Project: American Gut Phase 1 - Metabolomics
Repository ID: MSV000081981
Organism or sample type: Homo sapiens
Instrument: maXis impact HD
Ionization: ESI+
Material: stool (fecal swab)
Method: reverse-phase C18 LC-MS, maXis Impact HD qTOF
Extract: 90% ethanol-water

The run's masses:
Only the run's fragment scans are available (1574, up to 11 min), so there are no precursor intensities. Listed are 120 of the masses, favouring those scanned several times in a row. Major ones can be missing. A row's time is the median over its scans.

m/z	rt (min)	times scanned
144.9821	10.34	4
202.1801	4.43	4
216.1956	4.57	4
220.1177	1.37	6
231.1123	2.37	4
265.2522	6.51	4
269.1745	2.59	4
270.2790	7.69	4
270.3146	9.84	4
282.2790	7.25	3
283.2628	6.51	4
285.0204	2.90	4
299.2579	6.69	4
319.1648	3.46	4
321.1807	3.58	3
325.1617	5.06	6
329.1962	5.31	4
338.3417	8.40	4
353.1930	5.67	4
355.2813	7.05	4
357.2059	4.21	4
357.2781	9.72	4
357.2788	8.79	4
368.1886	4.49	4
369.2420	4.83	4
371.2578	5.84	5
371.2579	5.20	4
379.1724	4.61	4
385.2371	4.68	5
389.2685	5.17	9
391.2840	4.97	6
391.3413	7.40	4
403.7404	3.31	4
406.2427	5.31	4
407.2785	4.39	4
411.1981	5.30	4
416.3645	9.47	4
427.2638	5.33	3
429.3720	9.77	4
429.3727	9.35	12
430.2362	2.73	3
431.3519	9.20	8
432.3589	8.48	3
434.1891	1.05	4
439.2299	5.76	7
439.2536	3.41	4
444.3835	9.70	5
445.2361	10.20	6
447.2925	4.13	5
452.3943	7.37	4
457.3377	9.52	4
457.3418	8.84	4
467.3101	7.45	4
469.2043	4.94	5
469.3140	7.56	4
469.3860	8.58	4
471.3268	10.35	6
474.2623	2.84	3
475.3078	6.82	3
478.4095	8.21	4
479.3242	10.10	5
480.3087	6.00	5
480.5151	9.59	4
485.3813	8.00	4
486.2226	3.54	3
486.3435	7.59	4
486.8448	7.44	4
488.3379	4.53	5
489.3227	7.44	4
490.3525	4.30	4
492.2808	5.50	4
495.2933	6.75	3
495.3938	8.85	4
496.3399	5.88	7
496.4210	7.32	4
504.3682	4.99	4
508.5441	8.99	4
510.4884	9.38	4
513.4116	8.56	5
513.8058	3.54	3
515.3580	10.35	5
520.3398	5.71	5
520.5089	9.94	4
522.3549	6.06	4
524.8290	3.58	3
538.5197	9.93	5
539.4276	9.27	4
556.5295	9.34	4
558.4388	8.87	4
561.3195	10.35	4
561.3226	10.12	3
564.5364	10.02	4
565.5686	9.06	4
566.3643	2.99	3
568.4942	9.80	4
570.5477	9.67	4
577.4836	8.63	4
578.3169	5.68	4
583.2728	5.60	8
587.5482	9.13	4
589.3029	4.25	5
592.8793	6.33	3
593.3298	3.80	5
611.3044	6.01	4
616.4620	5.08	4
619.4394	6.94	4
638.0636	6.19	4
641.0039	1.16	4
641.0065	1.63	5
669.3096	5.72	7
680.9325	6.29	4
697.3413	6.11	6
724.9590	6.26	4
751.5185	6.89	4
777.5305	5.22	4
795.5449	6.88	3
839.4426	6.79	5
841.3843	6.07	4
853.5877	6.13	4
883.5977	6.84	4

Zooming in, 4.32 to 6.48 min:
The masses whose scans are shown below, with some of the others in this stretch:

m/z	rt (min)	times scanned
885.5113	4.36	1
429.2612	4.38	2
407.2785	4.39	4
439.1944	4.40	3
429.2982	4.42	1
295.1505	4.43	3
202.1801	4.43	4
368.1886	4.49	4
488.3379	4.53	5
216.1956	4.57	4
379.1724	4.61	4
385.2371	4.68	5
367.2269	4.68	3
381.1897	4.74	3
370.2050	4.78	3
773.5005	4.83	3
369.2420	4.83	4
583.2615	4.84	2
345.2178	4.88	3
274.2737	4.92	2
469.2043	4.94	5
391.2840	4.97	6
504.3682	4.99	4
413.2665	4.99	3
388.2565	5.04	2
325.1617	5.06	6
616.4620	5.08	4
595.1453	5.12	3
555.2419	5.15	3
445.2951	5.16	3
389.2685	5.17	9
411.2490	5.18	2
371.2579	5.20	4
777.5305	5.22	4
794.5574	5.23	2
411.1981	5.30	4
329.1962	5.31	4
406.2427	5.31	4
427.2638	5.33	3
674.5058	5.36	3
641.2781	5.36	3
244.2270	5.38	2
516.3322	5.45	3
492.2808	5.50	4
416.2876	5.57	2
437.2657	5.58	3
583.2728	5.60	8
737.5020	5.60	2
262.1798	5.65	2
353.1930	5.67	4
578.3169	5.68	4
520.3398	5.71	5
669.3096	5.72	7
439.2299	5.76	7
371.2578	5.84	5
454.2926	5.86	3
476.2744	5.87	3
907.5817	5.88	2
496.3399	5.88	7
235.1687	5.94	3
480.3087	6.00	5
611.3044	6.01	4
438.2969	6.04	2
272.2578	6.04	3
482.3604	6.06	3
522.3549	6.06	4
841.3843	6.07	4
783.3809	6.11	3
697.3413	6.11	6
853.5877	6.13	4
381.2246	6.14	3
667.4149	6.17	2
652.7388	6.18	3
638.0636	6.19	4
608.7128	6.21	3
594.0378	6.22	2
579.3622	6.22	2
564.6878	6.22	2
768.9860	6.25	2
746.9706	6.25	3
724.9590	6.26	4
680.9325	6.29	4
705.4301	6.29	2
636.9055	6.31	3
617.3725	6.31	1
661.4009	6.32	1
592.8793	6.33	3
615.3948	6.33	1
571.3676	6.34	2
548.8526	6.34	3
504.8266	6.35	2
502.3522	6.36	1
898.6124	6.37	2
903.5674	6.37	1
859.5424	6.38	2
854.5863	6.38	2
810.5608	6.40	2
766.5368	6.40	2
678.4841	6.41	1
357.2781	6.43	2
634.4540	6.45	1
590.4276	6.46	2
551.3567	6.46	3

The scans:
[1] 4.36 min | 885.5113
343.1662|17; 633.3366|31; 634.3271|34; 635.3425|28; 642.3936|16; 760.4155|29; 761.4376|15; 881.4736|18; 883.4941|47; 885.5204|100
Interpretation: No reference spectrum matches. Formula: undetermined.

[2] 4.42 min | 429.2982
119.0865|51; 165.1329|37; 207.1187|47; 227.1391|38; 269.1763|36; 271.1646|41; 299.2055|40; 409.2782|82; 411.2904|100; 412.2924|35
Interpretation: Ion formula probably C27H41O4+. This scan alone may not settle the call.

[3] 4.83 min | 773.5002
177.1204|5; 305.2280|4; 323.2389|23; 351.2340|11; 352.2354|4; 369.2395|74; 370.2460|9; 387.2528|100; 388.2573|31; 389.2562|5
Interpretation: Ion formula C48H69O8+; adduct and structure open. Class: Steroids and steroid derivatives.
Peak formulas, by exact mass: 351.2340: C17H35O7+; 369.2395: C24H33O3+; 387.2528: C24H35O4+

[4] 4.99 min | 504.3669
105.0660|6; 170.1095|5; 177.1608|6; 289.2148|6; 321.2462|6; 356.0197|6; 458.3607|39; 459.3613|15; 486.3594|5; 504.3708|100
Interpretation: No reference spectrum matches. Formula: undetermined. Losses from the precursor: CH2O2 to 458.3607.

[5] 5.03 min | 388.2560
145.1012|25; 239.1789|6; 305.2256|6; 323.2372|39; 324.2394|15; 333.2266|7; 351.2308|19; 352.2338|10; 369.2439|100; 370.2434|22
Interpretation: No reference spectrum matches. Formula: undetermined. Losses from the precursor: H2O to 370.2434. Low-mass fragments fit 145.1012 C11H13+.

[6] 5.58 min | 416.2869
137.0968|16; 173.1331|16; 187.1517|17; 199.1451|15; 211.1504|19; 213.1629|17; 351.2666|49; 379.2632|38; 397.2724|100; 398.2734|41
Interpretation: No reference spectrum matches. Formula: undetermined.

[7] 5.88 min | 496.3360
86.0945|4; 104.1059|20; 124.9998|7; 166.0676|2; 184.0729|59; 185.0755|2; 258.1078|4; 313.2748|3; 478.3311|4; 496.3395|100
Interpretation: C24H50NO7P, [M+H]+: LPC 16:0 or an isomer (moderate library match). Belongs to lysophosphatidylcholine.
Peak formulas, by exact mass: 104.1059: C5H14NO+; 124.9998: C2H6O4P+; 184.0729: C5H15NO4P+; 258.1078: C8H21NO6P+; 496.3395: C24H51NO7P+ (precursor)

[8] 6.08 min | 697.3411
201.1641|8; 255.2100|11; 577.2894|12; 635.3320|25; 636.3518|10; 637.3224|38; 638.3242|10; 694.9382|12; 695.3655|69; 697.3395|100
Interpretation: Ion formula probably C33H54NaO14+. This scan alone may not settle the call.

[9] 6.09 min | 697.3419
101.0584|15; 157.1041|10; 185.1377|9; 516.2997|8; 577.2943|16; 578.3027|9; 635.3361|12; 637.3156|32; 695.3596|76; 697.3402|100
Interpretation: Ion formula probably C33H54NaO14+. This scan alone may not settle the call.

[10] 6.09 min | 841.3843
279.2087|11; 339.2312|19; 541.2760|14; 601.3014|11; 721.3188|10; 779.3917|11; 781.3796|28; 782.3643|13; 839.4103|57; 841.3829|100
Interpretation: Ion formula probably C39H62NaO18+. Another ion of the same compound would help confirm this.

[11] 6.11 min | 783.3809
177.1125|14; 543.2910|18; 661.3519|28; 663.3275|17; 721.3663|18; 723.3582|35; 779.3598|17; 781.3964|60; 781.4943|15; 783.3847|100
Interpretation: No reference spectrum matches. Formula: undetermined. Losses from the precursor: C2H4O2 to 723.3582.

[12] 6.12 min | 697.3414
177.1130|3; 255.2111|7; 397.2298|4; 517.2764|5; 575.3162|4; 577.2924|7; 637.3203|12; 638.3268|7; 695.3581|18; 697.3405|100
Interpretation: Ion formula probably C33H54NaO14+. This scan alone may not settle the call.
Peak formulas, by exact mass: 255.2111: C19H27+; 517.2764: C27H42NaO8+ (loss of C6H12O6); 577.2924: C29H46NaO10+ (loss of C4H8O4); 697.3405: C33H54NaO14+ (precursor)

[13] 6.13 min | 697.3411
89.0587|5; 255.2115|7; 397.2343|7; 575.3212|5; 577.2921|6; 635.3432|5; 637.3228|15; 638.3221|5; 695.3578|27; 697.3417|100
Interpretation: Ion formula probably C33H54NaO14+. This scan alone may not settle the call.

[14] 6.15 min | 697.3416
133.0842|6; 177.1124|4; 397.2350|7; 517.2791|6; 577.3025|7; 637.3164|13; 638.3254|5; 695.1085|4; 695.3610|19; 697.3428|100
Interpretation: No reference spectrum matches. Formula: undetermined. Losses from the precursor: C2H4O2 to 637.3164.

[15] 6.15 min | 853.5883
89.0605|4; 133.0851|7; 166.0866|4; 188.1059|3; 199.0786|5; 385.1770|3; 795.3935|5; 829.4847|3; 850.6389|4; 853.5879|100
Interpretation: Ion formula probably C42H86NaO15+. Another ion of the same compound would help confirm this.

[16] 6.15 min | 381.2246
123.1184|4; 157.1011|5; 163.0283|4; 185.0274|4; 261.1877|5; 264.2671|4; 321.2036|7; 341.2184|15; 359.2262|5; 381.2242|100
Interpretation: Ion formula probably C19H34NaO6+. This scan alone may not settle the call.

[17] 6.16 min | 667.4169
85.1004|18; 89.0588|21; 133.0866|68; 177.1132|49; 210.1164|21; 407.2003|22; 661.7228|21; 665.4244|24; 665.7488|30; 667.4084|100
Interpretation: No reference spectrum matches. Formula: undetermined. Low-mass fragments fit 89.0588 C4H9O2+, 85.1004 C6H13+. Possible markers: 89.0588 (polyethylene glycol unit).

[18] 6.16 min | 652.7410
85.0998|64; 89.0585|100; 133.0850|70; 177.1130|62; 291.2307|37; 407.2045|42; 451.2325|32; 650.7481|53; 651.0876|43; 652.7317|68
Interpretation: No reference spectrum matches. Formula: undetermined. Low-mass fragments fit 89.0585 C4H9O2+, 85.0998 C6H13+. Possible markers: 89.0585 (polyethylene glycol unit).

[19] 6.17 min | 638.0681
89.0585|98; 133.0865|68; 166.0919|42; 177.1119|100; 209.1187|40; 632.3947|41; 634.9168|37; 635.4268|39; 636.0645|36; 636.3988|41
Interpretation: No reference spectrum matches. Formula: undetermined. Low-mass fragments fit 89.0585 C4H9O2+. Possible markers: 89.0585 (polyethylene glycol unit).

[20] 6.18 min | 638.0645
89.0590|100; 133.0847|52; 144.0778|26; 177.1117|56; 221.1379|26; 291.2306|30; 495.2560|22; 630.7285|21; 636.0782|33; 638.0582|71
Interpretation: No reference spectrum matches. Formula: undetermined. Low-mass fragments fit 89.0590 C4H9O2+. Possible markers: 89.0590 (polyethylene glycol unit).

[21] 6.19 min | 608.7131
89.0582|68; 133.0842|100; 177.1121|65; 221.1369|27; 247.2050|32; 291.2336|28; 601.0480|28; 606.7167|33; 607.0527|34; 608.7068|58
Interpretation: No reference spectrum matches. Formula: undetermined.

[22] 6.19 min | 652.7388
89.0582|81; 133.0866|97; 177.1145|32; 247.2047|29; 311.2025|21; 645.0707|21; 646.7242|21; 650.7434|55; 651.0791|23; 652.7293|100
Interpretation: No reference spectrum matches. Formula: undetermined.

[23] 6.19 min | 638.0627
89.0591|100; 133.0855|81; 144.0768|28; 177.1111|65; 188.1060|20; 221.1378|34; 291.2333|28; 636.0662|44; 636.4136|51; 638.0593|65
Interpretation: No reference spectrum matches. Formula: undetermined. Low-mass fragments fit 133.0855 C6H13O3+, 89.0591 C4H9O2+. Possible markers: 133.0855 (polyethylene glycol unit), 89.0591 (polyethylene glycol unit).

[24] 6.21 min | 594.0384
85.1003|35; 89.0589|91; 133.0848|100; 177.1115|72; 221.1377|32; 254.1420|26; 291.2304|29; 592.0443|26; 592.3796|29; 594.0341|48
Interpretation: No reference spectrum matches. Formula: undetermined. Low-mass fragments fit 89.0589 C4H9O2+, 85.1003 C6H13+. Possible markers: 89.0589 (polyethylene glycol unit).

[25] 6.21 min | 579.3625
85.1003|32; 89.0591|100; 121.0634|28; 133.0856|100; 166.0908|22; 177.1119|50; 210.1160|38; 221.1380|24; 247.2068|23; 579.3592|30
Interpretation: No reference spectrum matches. Formula: undetermined. Low-mass fragments fit 133.0856 C6H13O3+, 89.0591 C4H9O2+, 85.1003 C6H13+. Possible markers: 133.0856 (polyethylene glycol unit), 89.0591 (polyethylene glycol unit).

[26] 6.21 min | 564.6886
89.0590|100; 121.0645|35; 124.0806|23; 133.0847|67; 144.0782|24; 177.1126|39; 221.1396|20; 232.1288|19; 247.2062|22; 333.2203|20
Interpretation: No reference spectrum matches. Formula: undetermined. Low-mass fragments fit 121.0645 C8H9O+, 89.0590 C4H9O2+. Possible markers: 89.0590 (polyethylene glycol unit).

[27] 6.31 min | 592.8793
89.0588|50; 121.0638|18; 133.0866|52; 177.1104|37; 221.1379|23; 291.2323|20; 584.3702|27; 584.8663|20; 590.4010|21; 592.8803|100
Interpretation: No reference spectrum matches. Formula: undetermined. Low-mass fragments fit 89.0588 C4H9O2+. Possible markers: 89.0588 (polyethylene glycol unit).

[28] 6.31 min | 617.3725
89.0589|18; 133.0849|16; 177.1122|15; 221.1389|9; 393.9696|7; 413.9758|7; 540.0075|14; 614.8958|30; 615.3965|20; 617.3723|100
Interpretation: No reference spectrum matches. Formula: undetermined. Low-mass fragments fit 89.0589 C4H9O2+. Possible markers: 89.0589 (polyethylene glycol unit).

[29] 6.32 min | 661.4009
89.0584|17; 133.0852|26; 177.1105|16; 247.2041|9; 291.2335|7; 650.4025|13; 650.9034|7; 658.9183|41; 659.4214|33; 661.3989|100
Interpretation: Ion formula probably C30H61O15+.

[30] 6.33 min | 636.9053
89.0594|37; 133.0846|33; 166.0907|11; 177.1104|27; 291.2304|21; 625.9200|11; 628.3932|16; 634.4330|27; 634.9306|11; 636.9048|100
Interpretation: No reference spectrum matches. Formula: undetermined. Low-mass fragments fit 89.0594 C4H9O2+. Possible markers: 89.0594 (polyethylene glycol unit).

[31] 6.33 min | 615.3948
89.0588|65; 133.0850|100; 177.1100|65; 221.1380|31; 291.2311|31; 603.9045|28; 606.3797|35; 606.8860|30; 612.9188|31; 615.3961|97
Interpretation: Ion formula probably C29H59O13+. This scan alone may not settle the call.

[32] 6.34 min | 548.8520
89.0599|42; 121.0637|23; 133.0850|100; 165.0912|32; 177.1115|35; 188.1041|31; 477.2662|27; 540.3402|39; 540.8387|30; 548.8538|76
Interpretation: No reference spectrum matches. Formula: undetermined. Low-mass fragments fit 165.0912 C10H13O2+, 89.0599 C4H9O2+. Possible markers: 89.0599 (polyethylene glycol unit).

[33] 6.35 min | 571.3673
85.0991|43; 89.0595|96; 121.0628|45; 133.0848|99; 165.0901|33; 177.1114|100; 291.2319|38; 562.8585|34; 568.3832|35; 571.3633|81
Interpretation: Ion formula C27H55O12+; adduct and structure open. This scan alone may not settle the call.

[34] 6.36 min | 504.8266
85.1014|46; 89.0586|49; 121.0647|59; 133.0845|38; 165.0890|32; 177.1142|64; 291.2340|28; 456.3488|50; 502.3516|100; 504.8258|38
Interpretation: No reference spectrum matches. Formula: undetermined. Low-mass fragments fit 121.0647 C8H9O+, 89.0586 C4H9O2+, 85.1014 C6H13+. Possible markers: 89.0586 (polyethylene glycol unit).

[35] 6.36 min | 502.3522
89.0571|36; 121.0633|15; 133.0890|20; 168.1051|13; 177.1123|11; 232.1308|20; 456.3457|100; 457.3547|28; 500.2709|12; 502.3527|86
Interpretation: Ion formula probably C30H48NO5+.
Peak formulas, by exact mass: 121.0633: C8H9O+; 133.0890: C9H11N+•; 232.1308: C14H18NO2+; 456.3457: C29H46NO3+ (loss of CH2O2); 457.3547: C29H47NO3+•; 502.3527: C30H48NO5+ (precursor)

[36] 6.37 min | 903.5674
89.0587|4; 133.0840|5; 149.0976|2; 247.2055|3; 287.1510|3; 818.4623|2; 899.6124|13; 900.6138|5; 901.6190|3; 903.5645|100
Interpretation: Ion formula probably C45H84NaO16+. Another ion of the same compound would help confirm this.

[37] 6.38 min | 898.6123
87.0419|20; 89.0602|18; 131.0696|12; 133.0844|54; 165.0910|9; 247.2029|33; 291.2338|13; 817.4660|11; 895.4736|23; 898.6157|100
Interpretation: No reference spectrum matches. Formula: undetermined. Low-mass fragments fit 165.0910 C10H13O2+, 89.0602 C4H9O2+. Possible markers: 89.0602 (polyethylene glycol unit).

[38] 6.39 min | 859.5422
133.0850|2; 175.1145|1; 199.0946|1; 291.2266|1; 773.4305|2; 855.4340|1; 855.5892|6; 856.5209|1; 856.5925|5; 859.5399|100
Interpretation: Ion formula probably C43H80NaO15+. This scan alone may not settle the call.

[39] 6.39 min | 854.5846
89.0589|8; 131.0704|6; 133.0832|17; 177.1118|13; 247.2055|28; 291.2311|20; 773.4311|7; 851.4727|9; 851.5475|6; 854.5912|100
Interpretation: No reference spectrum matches. Formula: undetermined. Low-mass fragments fit 131.0704 C6H11O3+, 89.0589 C4H9O2+. Possible markers: 89.0589 (polyethylene glycol unit).

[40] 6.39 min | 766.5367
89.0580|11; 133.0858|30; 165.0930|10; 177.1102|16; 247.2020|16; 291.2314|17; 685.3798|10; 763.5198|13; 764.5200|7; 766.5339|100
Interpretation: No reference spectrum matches. Formula: undetermined. Low-mass fragments fit 133.0858 C6H13O3+. Possible markers: 133.0858 (polyethylene glycol unit).

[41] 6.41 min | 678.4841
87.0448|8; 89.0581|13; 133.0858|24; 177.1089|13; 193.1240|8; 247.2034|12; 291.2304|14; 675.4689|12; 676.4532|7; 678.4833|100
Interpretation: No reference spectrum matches. Formula: undetermined. Low-mass fragments fit 133.0858 C6H13O3+. Possible markers: 133.0858 (polyethylene glycol unit).

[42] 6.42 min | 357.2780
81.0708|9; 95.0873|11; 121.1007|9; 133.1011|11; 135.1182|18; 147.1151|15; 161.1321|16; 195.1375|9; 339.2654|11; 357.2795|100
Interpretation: Ion formula C24H37O2+; adduct and structure open.

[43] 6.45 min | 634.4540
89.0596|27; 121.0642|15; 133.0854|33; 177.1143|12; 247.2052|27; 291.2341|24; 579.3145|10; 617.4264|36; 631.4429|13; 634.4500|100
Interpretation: Ion formula C33H64NO10+; adduct and structure open.
Peak formulas, by exact mass: 89.0596: C4H9O2+; 121.0642: C8H9O+; 133.0854: C6H13O3+; 177.1143: C11H15NO+•; 247.2052: C17H27O+; 617.4264: C33H61O10+ (loss of NH3)

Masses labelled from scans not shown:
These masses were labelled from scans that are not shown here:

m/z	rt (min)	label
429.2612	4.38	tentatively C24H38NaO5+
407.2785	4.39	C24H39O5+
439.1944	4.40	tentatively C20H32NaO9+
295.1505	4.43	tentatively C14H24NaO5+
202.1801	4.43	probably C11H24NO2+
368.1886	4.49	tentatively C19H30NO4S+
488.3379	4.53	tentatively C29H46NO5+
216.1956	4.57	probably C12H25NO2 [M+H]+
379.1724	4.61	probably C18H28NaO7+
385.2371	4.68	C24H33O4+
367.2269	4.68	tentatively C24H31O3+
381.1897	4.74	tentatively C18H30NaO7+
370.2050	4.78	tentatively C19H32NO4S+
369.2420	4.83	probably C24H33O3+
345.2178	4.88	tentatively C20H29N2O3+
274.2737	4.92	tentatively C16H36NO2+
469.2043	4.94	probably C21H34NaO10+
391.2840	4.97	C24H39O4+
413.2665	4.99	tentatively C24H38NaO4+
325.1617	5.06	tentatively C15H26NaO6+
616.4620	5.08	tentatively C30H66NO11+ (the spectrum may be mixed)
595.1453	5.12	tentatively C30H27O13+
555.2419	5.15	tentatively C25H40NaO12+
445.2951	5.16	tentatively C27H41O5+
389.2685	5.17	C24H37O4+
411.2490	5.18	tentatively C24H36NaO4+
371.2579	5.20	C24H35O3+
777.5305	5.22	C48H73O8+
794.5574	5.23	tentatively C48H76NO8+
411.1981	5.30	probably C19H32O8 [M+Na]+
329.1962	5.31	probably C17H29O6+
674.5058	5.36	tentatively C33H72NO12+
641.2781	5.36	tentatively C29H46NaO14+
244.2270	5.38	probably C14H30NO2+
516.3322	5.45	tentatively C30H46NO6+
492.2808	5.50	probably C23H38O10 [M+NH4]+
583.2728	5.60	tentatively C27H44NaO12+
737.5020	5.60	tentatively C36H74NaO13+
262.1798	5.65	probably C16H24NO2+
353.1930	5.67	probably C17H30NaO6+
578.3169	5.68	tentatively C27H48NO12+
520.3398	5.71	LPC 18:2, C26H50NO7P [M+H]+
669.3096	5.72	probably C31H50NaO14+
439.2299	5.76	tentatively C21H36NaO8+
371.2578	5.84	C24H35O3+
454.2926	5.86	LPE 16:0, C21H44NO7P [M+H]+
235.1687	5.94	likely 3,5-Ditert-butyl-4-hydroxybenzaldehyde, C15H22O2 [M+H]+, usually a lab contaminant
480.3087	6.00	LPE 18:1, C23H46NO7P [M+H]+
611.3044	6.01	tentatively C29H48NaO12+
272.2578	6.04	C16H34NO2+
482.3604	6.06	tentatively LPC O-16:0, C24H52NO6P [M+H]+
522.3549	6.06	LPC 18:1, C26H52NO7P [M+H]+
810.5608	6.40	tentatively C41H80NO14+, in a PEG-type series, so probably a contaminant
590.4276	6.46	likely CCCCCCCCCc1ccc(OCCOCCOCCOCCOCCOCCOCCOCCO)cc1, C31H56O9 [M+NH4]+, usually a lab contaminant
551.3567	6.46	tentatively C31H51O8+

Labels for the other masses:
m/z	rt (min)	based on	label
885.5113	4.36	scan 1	no label
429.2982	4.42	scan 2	tentatively C27H41O4+
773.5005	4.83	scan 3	C48H69O8+
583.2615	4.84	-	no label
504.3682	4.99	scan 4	no label
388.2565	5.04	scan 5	no label
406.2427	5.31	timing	probably [M+NH4]+ of the molecule that gives 411.1981 (C19H32O8)
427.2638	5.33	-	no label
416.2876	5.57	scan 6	no label
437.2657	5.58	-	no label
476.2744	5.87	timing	probably [M+Na]+ of the molecule that gives 454.2926 (LPE 16:0)
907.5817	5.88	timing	probably [2M+H]+ of the molecule that gives 454.2926 (LPE 16:0)
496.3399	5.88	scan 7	tentatively LPC 16:0 or an isomer, C24H50NO7P [M+H]+
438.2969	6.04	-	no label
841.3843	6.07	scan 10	tentatively C39H62NaO18+
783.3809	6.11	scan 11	no label
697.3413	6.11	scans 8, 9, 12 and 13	tentatively C33H54NaO14+
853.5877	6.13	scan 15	tentatively C42H86NaO15+
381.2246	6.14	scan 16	tentatively C19H34NaO6+
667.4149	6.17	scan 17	no label
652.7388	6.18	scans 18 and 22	no label
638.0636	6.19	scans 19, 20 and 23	no label
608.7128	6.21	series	probably an ethoxylated polymer, one of a series 44.026 Da apart in neutral mass
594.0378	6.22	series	probably an ethoxylated polymer, one of a series 44.026 Da apart in neutral mass
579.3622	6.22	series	probably an ethoxylated polymer, one of a series 44.026 Da apart in neutral mass
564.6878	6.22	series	probably an ethoxylated polymer, one of a series 44.026 Da apart in neutral mass
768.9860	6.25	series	probably an ethoxylated polymer, one of a series 44.026 Da apart in neutral mass
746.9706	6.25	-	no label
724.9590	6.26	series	probably an ethoxylated polymer, one of a series 44.026 Da apart in neutral mass
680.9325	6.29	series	probably an ethoxylated polymer, one of a series 44.026 Da apart in neutral mass
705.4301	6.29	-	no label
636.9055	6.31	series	probably an ethoxylated polymer, one of a series 44.026 Da apart in neutral mass
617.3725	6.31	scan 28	no label
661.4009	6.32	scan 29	tentatively C30H61O15+
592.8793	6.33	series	probably an ethoxylated polymer, one of a series 44.026 Da apart in neutral mass
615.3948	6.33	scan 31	tentatively C29H59O13+
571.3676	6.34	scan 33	probably C27H55O12+
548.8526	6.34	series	probably an ethoxylated polymer, one of a series 44.026 Da apart in neutral mass
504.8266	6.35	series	probably an ethoxylated polymer, one of a series 44.026 Da apart in neutral mass
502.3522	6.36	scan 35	tentatively C30H48NO5+
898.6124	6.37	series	probably an ethoxylated polymer, one of a series 44.026 Da apart in neutral mass
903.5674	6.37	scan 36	tentatively C45H84NaO16+
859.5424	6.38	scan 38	tentatively C43H80NaO15+
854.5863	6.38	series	probably an ethoxylated polymer, one of a series 44.026 Da apart in neutral mass
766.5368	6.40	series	probably an ethoxylated polymer, one of a series 44.026 Da apart in neutral mass
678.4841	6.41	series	probably an ethoxylated polymer, one of a series 44.026 Da apart in neutral mass
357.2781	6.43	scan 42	probably C24H37O2+
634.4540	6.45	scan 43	C33H64NO10+, in a PEG-type series, so probably a contaminant

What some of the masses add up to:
- At 5.30 min, 2 masses probably come from one molecule, C19H32O8: 411.1981 [M+Na]+ and 406.2427 [M+NH4]+.
- At 5.86 min, 3 masses probably come from one molecule, LPE 16:0 (C21H44NO7P): 454.2926 [M+H]+, 476.2744 [M+Na]+ and 907.5817 [2M+H]+.